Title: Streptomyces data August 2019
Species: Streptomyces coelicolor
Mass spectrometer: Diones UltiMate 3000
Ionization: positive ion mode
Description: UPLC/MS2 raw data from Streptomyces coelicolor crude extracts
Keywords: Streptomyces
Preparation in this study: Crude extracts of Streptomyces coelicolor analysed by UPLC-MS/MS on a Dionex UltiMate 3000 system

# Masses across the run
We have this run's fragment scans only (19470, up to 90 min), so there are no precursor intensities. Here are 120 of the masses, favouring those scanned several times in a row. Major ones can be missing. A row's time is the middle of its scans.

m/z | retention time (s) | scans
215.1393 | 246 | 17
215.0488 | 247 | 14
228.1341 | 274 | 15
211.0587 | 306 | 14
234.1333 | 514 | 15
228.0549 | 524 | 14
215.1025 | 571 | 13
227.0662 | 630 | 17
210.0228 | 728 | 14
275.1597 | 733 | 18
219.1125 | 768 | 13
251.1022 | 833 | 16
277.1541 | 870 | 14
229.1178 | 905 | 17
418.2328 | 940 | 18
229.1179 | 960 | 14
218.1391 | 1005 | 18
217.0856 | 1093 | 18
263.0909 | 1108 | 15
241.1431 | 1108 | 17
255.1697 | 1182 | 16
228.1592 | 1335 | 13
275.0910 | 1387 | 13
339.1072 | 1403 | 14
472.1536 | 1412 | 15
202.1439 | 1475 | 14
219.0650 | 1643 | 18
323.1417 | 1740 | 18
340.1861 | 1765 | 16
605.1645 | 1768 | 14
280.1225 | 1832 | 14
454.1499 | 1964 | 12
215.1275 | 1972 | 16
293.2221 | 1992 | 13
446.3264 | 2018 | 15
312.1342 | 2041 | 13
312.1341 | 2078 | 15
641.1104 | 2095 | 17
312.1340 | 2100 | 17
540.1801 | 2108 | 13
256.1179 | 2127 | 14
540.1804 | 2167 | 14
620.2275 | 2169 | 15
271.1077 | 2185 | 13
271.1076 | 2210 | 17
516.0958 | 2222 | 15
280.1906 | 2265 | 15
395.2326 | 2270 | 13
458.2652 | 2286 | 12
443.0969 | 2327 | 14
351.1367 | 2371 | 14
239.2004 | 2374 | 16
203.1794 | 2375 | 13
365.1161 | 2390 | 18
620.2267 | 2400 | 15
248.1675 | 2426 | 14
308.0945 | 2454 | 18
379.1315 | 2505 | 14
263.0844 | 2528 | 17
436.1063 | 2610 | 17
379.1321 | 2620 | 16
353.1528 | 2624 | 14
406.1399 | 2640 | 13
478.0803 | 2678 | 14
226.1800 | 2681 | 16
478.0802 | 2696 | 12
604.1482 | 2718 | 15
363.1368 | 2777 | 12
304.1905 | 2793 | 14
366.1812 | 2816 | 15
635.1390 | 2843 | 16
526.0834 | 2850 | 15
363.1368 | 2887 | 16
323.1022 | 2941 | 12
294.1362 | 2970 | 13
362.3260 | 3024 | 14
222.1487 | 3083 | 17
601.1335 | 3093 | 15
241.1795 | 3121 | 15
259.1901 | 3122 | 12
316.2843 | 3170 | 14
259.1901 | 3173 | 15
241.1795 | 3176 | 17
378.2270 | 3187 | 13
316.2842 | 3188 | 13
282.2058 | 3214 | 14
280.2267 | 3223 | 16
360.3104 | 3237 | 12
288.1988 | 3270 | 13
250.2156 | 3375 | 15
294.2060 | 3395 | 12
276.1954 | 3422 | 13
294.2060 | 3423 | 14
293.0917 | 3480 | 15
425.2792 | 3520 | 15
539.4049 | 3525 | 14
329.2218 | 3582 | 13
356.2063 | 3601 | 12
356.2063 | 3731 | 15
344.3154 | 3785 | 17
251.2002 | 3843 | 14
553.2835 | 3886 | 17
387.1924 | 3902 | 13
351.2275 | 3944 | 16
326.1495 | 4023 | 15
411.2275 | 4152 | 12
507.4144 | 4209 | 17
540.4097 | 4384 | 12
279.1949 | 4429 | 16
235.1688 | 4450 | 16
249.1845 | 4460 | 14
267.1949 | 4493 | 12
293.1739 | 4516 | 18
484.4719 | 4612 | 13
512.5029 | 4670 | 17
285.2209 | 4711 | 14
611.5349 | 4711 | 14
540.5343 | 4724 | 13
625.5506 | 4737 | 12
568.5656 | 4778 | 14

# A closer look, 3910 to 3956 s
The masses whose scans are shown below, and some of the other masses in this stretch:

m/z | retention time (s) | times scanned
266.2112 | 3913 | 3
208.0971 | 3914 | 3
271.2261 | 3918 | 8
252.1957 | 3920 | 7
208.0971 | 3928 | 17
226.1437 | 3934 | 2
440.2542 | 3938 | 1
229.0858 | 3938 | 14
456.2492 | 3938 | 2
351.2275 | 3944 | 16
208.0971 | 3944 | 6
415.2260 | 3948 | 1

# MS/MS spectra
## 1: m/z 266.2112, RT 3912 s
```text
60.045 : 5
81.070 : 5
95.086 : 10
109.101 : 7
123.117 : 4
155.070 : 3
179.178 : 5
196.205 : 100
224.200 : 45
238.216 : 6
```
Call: Composition C16H28NO2+; not identified further. (p = 0.93).
Peak assignments: 238.216: C15H28NO+ (CO lost) | 224.200: C14H26NO+ (C2H2O lost) | 196.205: C13H26N+ (C3H2O2 lost) | 179.178: C13H23+ (C3H5NO2 lost) | 123.117: C9H15+ | 109.101: C8H13+ | 95.086: C7H11+ | 81.070: C6H9+ | 60.045: C2H6NO+

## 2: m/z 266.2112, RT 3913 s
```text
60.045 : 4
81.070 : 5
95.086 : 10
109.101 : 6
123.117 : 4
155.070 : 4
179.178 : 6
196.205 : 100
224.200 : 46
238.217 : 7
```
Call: Composition C16H28NO2+; not identified further. (p = 0.93).
Peak assignments: 238.217: C15H28NO+ (CO lost) | 224.200: C14H26NO+ (C2H2O lost) | 196.205: C13H26N+ (C3H2O2 lost) | 179.178: C13H23+ (C3H5NO2 lost) | 123.117: C9H15+ | 109.101: C8H13+ | 95.086: C7H11+ | 81.070: C6H9+ | 60.045: C2H6NO+

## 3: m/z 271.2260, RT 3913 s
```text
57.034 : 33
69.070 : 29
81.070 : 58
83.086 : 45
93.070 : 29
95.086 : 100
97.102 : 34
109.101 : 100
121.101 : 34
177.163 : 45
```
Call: Level 3: related to FA 18:2;O, with -C2H2 (-26.0157 Da). 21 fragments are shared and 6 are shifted. Formula C16H30O3, [M+H]+. Probably C2H2 fewer; the site is not known. The link is tentative.
Peak assignments: 121.101: C9H13+ | 109.101: C8H13+ | 97.102: C7H13+ | 95.086: C7H11+ | 93.070: C7H9+ | 83.086: C6H11+ | 81.070: C6H9+ | 69.070: C5H9+ | 57.034: C3H5O+

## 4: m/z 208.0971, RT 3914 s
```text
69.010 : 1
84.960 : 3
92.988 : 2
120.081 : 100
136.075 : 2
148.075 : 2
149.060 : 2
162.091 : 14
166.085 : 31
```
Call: [M+H]+, C11H13NO3, CC(=O)NC(Cc1ccccc1)C(=O)O, N-acetylphenylalanine [level 2].
Peak assignments: 166.085: C9H12NO2+ (C2H2O lost) | 162.091: C10H12NO+ (CH2O2 lost) | 149.060: C9H9O2+ (*C(Cc1ccccc1)C(=O)O) | 120.081: C8H10N+ phenylalanine immonium

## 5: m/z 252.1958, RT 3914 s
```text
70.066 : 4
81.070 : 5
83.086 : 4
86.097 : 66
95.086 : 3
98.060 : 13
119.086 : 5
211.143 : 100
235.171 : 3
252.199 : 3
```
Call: Composition C15H26NO2+; not identified further. Much of the strong signal is not assigned to this ion.

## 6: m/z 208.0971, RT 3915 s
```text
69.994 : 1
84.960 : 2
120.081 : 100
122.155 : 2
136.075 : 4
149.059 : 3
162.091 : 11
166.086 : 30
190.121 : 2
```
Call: [M+H]+ of N-acetylphenylalanine (C11H13NO3); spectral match. CC(=O)NC(Cc1ccccc1)C(=O)O. Class: Organic acids and derivatives > Carboxylic acids and derivatives.
Peak assignments: 166.086: C9H12NO2+ (C2H2O lost) | 162.091: C10H12NO+ (CH2O2 lost) | 149.059: C9H9O2+ (*C(Cc1ccccc1)C(=O)O) | 120.081: C8H10N+ phenylalanine immonium

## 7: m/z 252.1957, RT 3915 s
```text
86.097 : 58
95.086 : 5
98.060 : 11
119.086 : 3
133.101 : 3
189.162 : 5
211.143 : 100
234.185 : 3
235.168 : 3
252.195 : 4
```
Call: Composition C15H26NO2+; not identified further. Much of the strong signal is not assigned to this ion.

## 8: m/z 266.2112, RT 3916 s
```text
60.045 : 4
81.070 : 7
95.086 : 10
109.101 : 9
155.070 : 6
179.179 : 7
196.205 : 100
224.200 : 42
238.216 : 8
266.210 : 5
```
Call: Composition C16H28NO2+; not identified further. (p = 0.93).
Peak assignments: 266.210: C16H28NO2+ (precursor) | 238.216: C15H28NO+ (CO lost) | 224.200: C14H26NO+ (C2H2O lost) | 196.205: C13H26N+ (C3H2O2 lost) | 179.179: C13H23+ (C3H5NO2 lost) | 109.101: C8H13+ | 95.086: C7H11+ | 81.070: C6H9+ | 60.045: C2H6NO+

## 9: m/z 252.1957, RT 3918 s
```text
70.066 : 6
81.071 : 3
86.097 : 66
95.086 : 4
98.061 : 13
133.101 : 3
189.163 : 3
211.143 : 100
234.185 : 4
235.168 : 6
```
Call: Composition C15H26NO2+; not identified further. Much of the strong signal is not assigned to this ion.

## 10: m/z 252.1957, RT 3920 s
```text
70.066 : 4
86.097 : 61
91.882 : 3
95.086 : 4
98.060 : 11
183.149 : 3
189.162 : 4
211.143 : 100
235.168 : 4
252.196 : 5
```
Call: Composition C15H26NO2+; not identified further. Much of the strong signal is not assigned to this ion.

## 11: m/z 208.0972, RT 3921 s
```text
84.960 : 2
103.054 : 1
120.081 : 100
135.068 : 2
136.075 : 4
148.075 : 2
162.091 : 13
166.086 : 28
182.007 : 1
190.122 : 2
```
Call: Tentatively N-acetylphenylalanine, CC(=O)NC(Cc1ccccc1)C(=O)O (C11H13NO3, [M+H]+). (p = 0.61). Class: Carboxylic acids and derivatives.
Structure candidates for C11H13NO3 [M+H]+, most likely first: N-acetylphenylalanine, CC(=O)NC(Cc1ccccc1)C(=O)O, p=0.61 | none of these, p=0.39
Peak assignments: 166.086: C9H12NO2+ (C2H2O lost) | 162.091: C10H12NO+ (CH2O2 lost) | 120.081: C8H10N+ (C3H4O3 lost)

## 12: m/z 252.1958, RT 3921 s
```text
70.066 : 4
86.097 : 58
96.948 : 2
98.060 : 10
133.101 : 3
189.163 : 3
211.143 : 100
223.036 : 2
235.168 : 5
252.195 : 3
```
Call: Composition C15H26NO2+; not identified further. Much of the strong signal is not assigned to this ion.

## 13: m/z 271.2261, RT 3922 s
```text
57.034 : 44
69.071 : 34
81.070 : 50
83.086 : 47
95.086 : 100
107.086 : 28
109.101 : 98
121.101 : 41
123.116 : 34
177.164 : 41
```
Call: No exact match. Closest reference: FA 18:2;O ([M+H]+ 297.2424), shifted by -26.0157 (-C2H2). 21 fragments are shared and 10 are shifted. Ion C16H31O3+, neutral C16H30O3. Reads as C2H2 fewer. The link is tentative.
Peak assignments: 123.116: C9H15+ | 121.101: C9H13+ | 109.101: C8H13+ | 107.086: C8H11+ | 95.086: C7H11+ | 83.086: C6H11+ | 81.070: C6H9+ | 69.071: C5H9+ | 57.034: C3H5O+

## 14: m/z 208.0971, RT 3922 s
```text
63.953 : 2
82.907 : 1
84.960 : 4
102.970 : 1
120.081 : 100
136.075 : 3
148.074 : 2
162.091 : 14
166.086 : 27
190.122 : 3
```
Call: Tentatively N-acetylphenylalanine, CC(=O)NC(Cc1ccccc1)C(=O)O (C11H13NO3, [M+H]+). (p = 0.61). Class: Carboxylic acids and derivatives.
Structure candidates for C11H13NO3 [M+H]+, most likely first: N-acetylphenylalanine, CC(=O)NC(Cc1ccccc1)C(=O)O, p=0.61 | none of these, p=0.39
Peak assignments: 166.086: C9H12NO2+ (C2H2O lost) | 162.091: C10H12NO+ (CH2O2 lost) | 120.081: C8H10N+ (C3H4O3 lost)

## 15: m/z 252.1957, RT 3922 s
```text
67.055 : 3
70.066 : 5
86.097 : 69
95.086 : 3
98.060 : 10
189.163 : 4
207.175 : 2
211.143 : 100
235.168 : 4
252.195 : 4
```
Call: Composition C15H26NO2+; not identified further. Much of the strong signal is not assigned to this ion.

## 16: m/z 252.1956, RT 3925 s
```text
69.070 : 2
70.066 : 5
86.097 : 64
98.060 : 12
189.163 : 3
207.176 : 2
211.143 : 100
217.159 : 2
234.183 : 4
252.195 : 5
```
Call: Composition C15H26NO2+; not identified further. Much of the strong signal is not assigned to this ion.

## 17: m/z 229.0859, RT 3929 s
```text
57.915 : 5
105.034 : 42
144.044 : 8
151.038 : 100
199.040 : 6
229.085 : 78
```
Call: Tentatively oxybenzone, COc1ccc(C(=O)c2ccccc2)c(O)c1 or a related isomer (C14H12O3, [M+H]+). (p = 0.53).
Structure candidates for C14H12O3 [M+H]+, most likely first: oxybenzone, COc1ccc(C(=O)c2ccccc2)c(O)c1, p=0.45 | (2-hydroxy-5-methoxyphenyl)-phenylmethanone, COc1ccc(O)c(C(=O)c2ccccc2)c1, p=0.08 | (4-hydroxy-3-methoxyphenyl)-phenylmethanone, COc1cc(C(=O)c2ccccc2)ccc1O, p=0.04 | none of these, p=0.43
Peak assignments: 229.085: C14H13O3+ (precursor) | 199.040: C12H7O3+ (C2H6 lost) | 151.038: C8H7O3+ (C6H6 lost) | 105.034: C7H5O+

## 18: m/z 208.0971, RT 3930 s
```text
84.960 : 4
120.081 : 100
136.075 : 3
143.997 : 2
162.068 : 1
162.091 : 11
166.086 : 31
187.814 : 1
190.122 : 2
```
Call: Tentatively N-acetylphenylalanine, CC(=O)NC(Cc1ccccc1)C(=O)O (C11H13NO3, [M+H]+). (p = 0.61). Class: Carboxylic acids and derivatives.
Structure candidates for C11H13NO3 [M+H]+, most likely first: N-acetylphenylalanine, CC(=O)NC(Cc1ccccc1)C(=O)O, p=0.61 | none of these, p=0.39
Peak assignments: 166.086: C9H12NO2+ (C2H2O lost) | 162.091: C10H12NO+ (CH2O2 lost) | 120.081: C8H10N+ (C3H4O3 lost)

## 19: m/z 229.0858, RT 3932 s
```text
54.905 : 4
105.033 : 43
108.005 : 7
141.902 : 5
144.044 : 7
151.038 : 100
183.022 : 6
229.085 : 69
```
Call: Tentatively oxybenzone, COc1ccc(C(=O)c2ccccc2)c(O)c1 (C14H12O3, [M+H]+). (p = 0.61).
Structure candidates for C14H12O3 [M+H]+, most likely first: oxybenzone, COc1ccc(C(=O)c2ccccc2)c(O)c1, p=0.61 | (2-hydroxy-5-methoxyphenyl)-phenylmethanone, COc1ccc(O)c(C(=O)c2ccccc2)c1, p=0.06 | none of these, p=0.33
Peak assignments: 229.085: C14H13O3+ (precursor) | 151.038: C8H7O3+ (C6H6 lost) | 105.033: C7H5O+

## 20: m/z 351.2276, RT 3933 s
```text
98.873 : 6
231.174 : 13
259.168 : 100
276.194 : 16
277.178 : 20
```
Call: Best ion formula, uncertain: C19H31N2O4+. (p = 0.85).
Peak assignments: 277.178: C17H25O3+ (C2H6N2O lost) | 276.194: C17H26NO2+ (C2H5NO2 lost) | 259.168: C17H23O2+ (C2H8N2O2 lost) | 231.174: C16H23O+

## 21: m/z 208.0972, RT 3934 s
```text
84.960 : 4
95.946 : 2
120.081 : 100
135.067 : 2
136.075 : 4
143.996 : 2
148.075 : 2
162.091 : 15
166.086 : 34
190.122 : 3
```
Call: Tentatively N-acetylphenylalanine, CC(=O)NC(Cc1ccccc1)C(=O)O (C11H13NO3, [M+H]+). (p = 0.61). Class: Carboxylic acids and derivatives.
Structure candidates for C11H13NO3 [M+H]+, most likely first: N-acetylphenylalanine, CC(=O)NC(Cc1ccccc1)C(=O)O, p=0.61 | none of these, p=0.39
Peak assignments: 166.086: C9H12NO2+ (C2H2O lost) | 162.091: C10H12NO+ (CH2O2 lost) | 120.081: C8H10N+ (C3H4O3 lost)

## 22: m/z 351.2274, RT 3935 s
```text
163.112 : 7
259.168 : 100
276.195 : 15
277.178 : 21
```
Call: Best ion formula, uncertain: C19H31N2O4+. (p = 0.85).
Peak assignments: 277.178: C17H25O3+ (C2H6N2O lost) | 276.195: C17H26NO2+ (C2H5NO2 lost) | 259.168: C17H23O2+ (C2H8N2O2 lost) | 163.112: C11H15O+

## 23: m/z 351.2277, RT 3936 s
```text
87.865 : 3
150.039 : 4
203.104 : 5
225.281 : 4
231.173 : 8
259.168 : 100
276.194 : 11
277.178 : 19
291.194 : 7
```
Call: Best ion formula, uncertain: C19H31N2O4+. (p = 0.85).
Peak assignments: 291.194: C18H27O3+ (CH4N2O lost) | 277.178: C17H25O3+ (C2H6N2O lost) | 276.194: C17H26NO2+ (C2H5NO2 lost) | 259.168: C17H23O2+ (C2H8N2O2 lost) | 231.173: C16H23O+

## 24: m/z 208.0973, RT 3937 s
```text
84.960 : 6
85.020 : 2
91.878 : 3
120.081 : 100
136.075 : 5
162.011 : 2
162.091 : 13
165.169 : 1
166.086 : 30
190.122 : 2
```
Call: Tentatively N-acetylphenylalanine, CC(=O)NC(Cc1ccccc1)C(=O)O (C11H13NO3, [M+H]+). (p = 0.61). Class: Carboxylic acids and derivatives.
Structure candidates for C11H13NO3 [M+H]+, most likely first: N-acetylphenylalanine, CC(=O)NC(Cc1ccccc1)C(=O)O, p=0.61 | none of these, p=0.39
Peak assignments: 166.086: C9H12NO2+ (C2H2O lost) | 162.091: C10H12NO+ (CH2O2 lost) | 136.075: C8H10NO+ (C3H4O2 lost) | 120.081: C8H10N+ (C3H4O3 lost)

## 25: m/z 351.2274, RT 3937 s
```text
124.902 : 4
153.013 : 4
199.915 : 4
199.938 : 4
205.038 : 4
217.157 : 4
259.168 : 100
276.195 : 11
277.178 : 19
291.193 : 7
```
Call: Best ion formula, uncertain: C19H31N2O4+. (p = 0.85).
Peak assignments: 277.178: C17H25O3+ (C2H6N2O lost) | 276.195: C17H26NO2+ (C2H5NO2 lost) | 259.168: C17H23O2+ (C2H8N2O2 lost)

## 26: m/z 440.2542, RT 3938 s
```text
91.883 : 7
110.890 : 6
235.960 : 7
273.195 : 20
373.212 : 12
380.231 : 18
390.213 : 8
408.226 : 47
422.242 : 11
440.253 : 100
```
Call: Best ion formula, uncertain: C25H34N3O4+. This scan alone may not settle the call. (p = 0.80).
Peak assignments: 440.253: C25H34N3O4+ (precursor) | 422.242: C25H32N3O3+ (H2O lost) | 408.226: C24H30N3O3+ (CH4O lost) | 380.231: C23H30N3O2+ (C2H4O2 lost) | 373.212: C21H29N2O4+ (C4H5N lost) | 273.195: C17H25N2O+

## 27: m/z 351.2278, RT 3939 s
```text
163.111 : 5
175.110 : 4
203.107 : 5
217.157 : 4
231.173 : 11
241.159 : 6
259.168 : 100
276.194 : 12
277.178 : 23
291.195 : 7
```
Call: Best ion formula, uncertain: C19H31N2O4+. (p = 0.85).
Peak assignments: 291.195: C18H27O3+ (CH4N2O lost) | 277.178: C17H25O3+ (C2H6N2O lost) | 276.194: C17H26NO2+ (C2H5NO2 lost) | 259.168: C17H23O2+ (C2H8N2O2 lost) | 241.159: C17H21O+ | 231.173: C16H23O+ | 203.107: C13H15O2+ | 163.111: C11H15O+

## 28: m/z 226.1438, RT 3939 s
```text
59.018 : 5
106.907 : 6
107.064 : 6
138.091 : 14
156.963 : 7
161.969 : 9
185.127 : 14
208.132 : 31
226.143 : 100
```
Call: Likely formula C12H19NO3 ([M+H]+, ion C12H20NO3+).

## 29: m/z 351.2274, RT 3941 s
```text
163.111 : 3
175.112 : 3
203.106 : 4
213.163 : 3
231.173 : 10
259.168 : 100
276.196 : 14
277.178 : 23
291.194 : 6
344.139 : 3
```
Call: Best ion formula, uncertain: C19H31N2O4+. (p = 0.85).
Peak assignments: 291.194: C18H27O3+ (CH4N2O lost) | 277.178: C17H25O3+ (C2H6N2O lost) | 276.196: C17H26NO2+ (C2H5NO2 lost) | 259.168: C17H23O2+ (C2H8N2O2 lost) | 231.173: C16H23O+

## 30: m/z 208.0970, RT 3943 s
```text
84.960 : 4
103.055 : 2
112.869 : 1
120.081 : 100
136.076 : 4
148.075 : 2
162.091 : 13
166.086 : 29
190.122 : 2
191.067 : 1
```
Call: Tentatively N-acetylphenylalanine, CC(=O)NC(Cc1ccccc1)C(=O)O (C11H13NO3, [M+H]+). (p = 0.61). Class: Carboxylic acids and derivatives.
Structure candidates for C11H13NO3 [M+H]+, most likely first: N-acetylphenylalanine, CC(=O)NC(Cc1ccccc1)C(=O)O, p=0.61 | none of these, p=0.39
Peak assignments: 166.086: C9H12NO2+ (C2H2O lost) | 162.091: C10H12NO+ (CH2O2 lost) | 120.081: C8H10N+ (C3H4O3 lost)

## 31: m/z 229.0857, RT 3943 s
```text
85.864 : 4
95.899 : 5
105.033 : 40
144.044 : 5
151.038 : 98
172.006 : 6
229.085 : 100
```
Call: Tentatively oxybenzone, COc1ccc(C(=O)c2ccccc2)c(O)c1 (C14H12O3, [M+H]+). (p = 0.61).
Structure candidates for C14H12O3 [M+H]+, most likely first: oxybenzone, COc1ccc(C(=O)c2ccccc2)c(O)c1, p=0.61 | (2-hydroxy-5-methoxyphenyl)-phenylmethanone, COc1ccc(O)c(C(=O)c2ccccc2)c1, p=0.06 | none of these, p=0.33
Peak assignments: 229.085: C14H13O3+ (precursor) | 151.038: C8H7O3+ (C6H6 lost) | 105.033: C7H5O+

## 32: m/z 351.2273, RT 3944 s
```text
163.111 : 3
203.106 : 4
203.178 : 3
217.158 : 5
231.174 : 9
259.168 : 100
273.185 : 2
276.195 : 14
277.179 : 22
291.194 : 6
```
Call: Best ion formula, uncertain: C19H31N2O4+. (p = 0.85).
Peak assignments: 291.194: C18H27O3+ (CH4N2O lost) | 277.179: C17H25O3+ (C2H6N2O lost) | 276.195: C17H26NO2+ (C2H5NO2 lost) | 259.168: C17H23O2+ (C2H8N2O2 lost) | 231.174: C16H23O+ | 217.158: C15H21O+

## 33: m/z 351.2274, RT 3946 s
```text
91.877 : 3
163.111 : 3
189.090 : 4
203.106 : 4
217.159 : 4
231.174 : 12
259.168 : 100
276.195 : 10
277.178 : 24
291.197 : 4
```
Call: Best ion formula, uncertain: C19H31N2O4+. (p = 0.85).
Peak assignments: 291.197: C18H27O3+ (CH4N2O lost) | 277.178: C17H25O3+ (C2H6N2O lost) | 276.195: C17H26NO2+ (C2H5NO2 lost) | 259.168: C17H23O2+ (C2H8N2O2 lost) | 231.174: C16H23O+ | 203.106: C13H15O2+

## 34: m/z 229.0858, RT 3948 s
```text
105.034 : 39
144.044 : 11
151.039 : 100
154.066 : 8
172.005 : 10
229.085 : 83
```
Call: Tentatively oxybenzone, COc1ccc(C(=O)c2ccccc2)c(O)c1 or a related isomer (C14H12O3, [M+H]+). (p = 0.53).
Structure candidates for C14H12O3 [M+H]+, most likely first: oxybenzone, COc1ccc(C(=O)c2ccccc2)c(O)c1, p=0.48 | (2-hydroxy-5-methoxyphenyl)-phenylmethanone, COc1ccc(O)c(C(=O)c2ccccc2)c1, p=0.07 | (4-hydroxy-3-methoxyphenyl)-phenylmethanone, COc1cc(C(=O)c2ccccc2)ccc1O, p=0.04 | none of these, p=0.41
Peak assignments: 229.085: C14H13O3+ (precursor) | 151.039: C8H7O3+ (C6H6 lost) | 105.034: C7H5O+

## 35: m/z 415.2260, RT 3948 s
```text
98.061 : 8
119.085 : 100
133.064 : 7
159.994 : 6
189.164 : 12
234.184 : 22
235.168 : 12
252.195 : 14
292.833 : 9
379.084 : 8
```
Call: Fragments with one fitting formula: 119.085 C9H11+, 98.061 C5H8NO+. Candidate ion formulas, none certain: C20H35N2O5S+, score 0.18.

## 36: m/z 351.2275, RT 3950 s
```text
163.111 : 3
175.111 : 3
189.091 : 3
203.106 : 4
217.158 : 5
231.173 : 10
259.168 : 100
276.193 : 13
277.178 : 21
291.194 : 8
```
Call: Best ion formula, uncertain: C19H31N2O4+. (p = 0.85).
Peak assignments: 291.194: C18H27O3+ (CH4N2O lost) | 277.178: C17H25O3+ (C2H6N2O lost) | 276.193: C17H26NO2+ (C2H5NO2 lost) | 259.168: C17H23O2+ (C2H8N2O2 lost) | 231.173: C16H23O+ | 217.158: C15H21O+

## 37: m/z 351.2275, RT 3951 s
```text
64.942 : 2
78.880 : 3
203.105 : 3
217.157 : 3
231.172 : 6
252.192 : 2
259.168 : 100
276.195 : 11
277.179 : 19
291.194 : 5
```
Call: Best ion formula, uncertain: C19H31N2O4+. (p = 0.85).
Peak assignments: 291.194: C18H27O3+ (CH4N2O lost) | 277.179: C17H25O3+ (C2H6N2O lost) | 276.195: C17H26NO2+ (C2H5NO2 lost) | 259.168: C17H23O2+ (C2H8N2O2 lost) | 231.172: C16H23O+

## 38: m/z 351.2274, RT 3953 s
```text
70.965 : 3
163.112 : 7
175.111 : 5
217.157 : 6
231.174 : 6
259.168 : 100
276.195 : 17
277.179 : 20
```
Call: Best ion formula, uncertain: C19H31N2O4+. (p = 0.85).
Peak assignments: 277.179: C17H25O3+ (C2H6N2O lost) | 276.195: C17H26NO2+ (C2H5NO2 lost) | 259.168: C17H23O2+ (C2H8N2O2 lost) | 231.174: C16H23O+ | 175.111: C12H15O+ | 163.112: C11H15O+

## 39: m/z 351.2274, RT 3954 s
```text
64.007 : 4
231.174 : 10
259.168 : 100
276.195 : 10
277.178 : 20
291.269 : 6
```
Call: Best ion formula, uncertain: C19H31N2O4+. (p = 0.85).
Peak assignments: 277.178: C17H25O3+ (C2H6N2O lost) | 276.195: C17H26NO2+ (C2H5NO2 lost) | 259.168: C17H23O2+ (C2H8N2O2 lost) | 231.174: C16H23O+

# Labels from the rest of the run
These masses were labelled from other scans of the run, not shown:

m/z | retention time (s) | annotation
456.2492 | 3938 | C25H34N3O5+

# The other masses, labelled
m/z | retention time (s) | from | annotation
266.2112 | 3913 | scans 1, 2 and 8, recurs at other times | C16H28NO2+ (perhaps background, or a peak's tail)
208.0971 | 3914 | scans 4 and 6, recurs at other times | putatively N-acetylphenylalanine, C11H13NO3 [M+H]+ (perhaps background, or a peak's tail)
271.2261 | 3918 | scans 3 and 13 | probably C16H30O3 [M+H]+
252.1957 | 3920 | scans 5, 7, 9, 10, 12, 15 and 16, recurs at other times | probably C15H26NO2+ (the spectrum may be mixed) (perhaps background, or a peak's tail)
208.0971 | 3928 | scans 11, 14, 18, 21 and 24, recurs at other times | tentatively N-acetylphenylalanine, C11H13NO3 [M+H]+ (perhaps background, or a peak's tail)
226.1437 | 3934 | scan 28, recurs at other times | probably C12H19NO3 [M+H]+ (perhaps background, or a peak's tail)
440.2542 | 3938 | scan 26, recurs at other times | tentatively C25H34N3O4+ (perhaps background, or a peak's tail)
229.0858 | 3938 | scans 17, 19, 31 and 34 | tentatively oxybenzone or an isomer, C14H12O3 [M+H]+
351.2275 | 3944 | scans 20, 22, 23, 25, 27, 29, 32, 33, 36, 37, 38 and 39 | tentatively C19H31N2O4+
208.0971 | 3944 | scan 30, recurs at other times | tentatively N-acetylphenylalanine, C11H13NO3 [M+H]+ (perhaps background, or a peak's tail)
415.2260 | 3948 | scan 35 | unassigned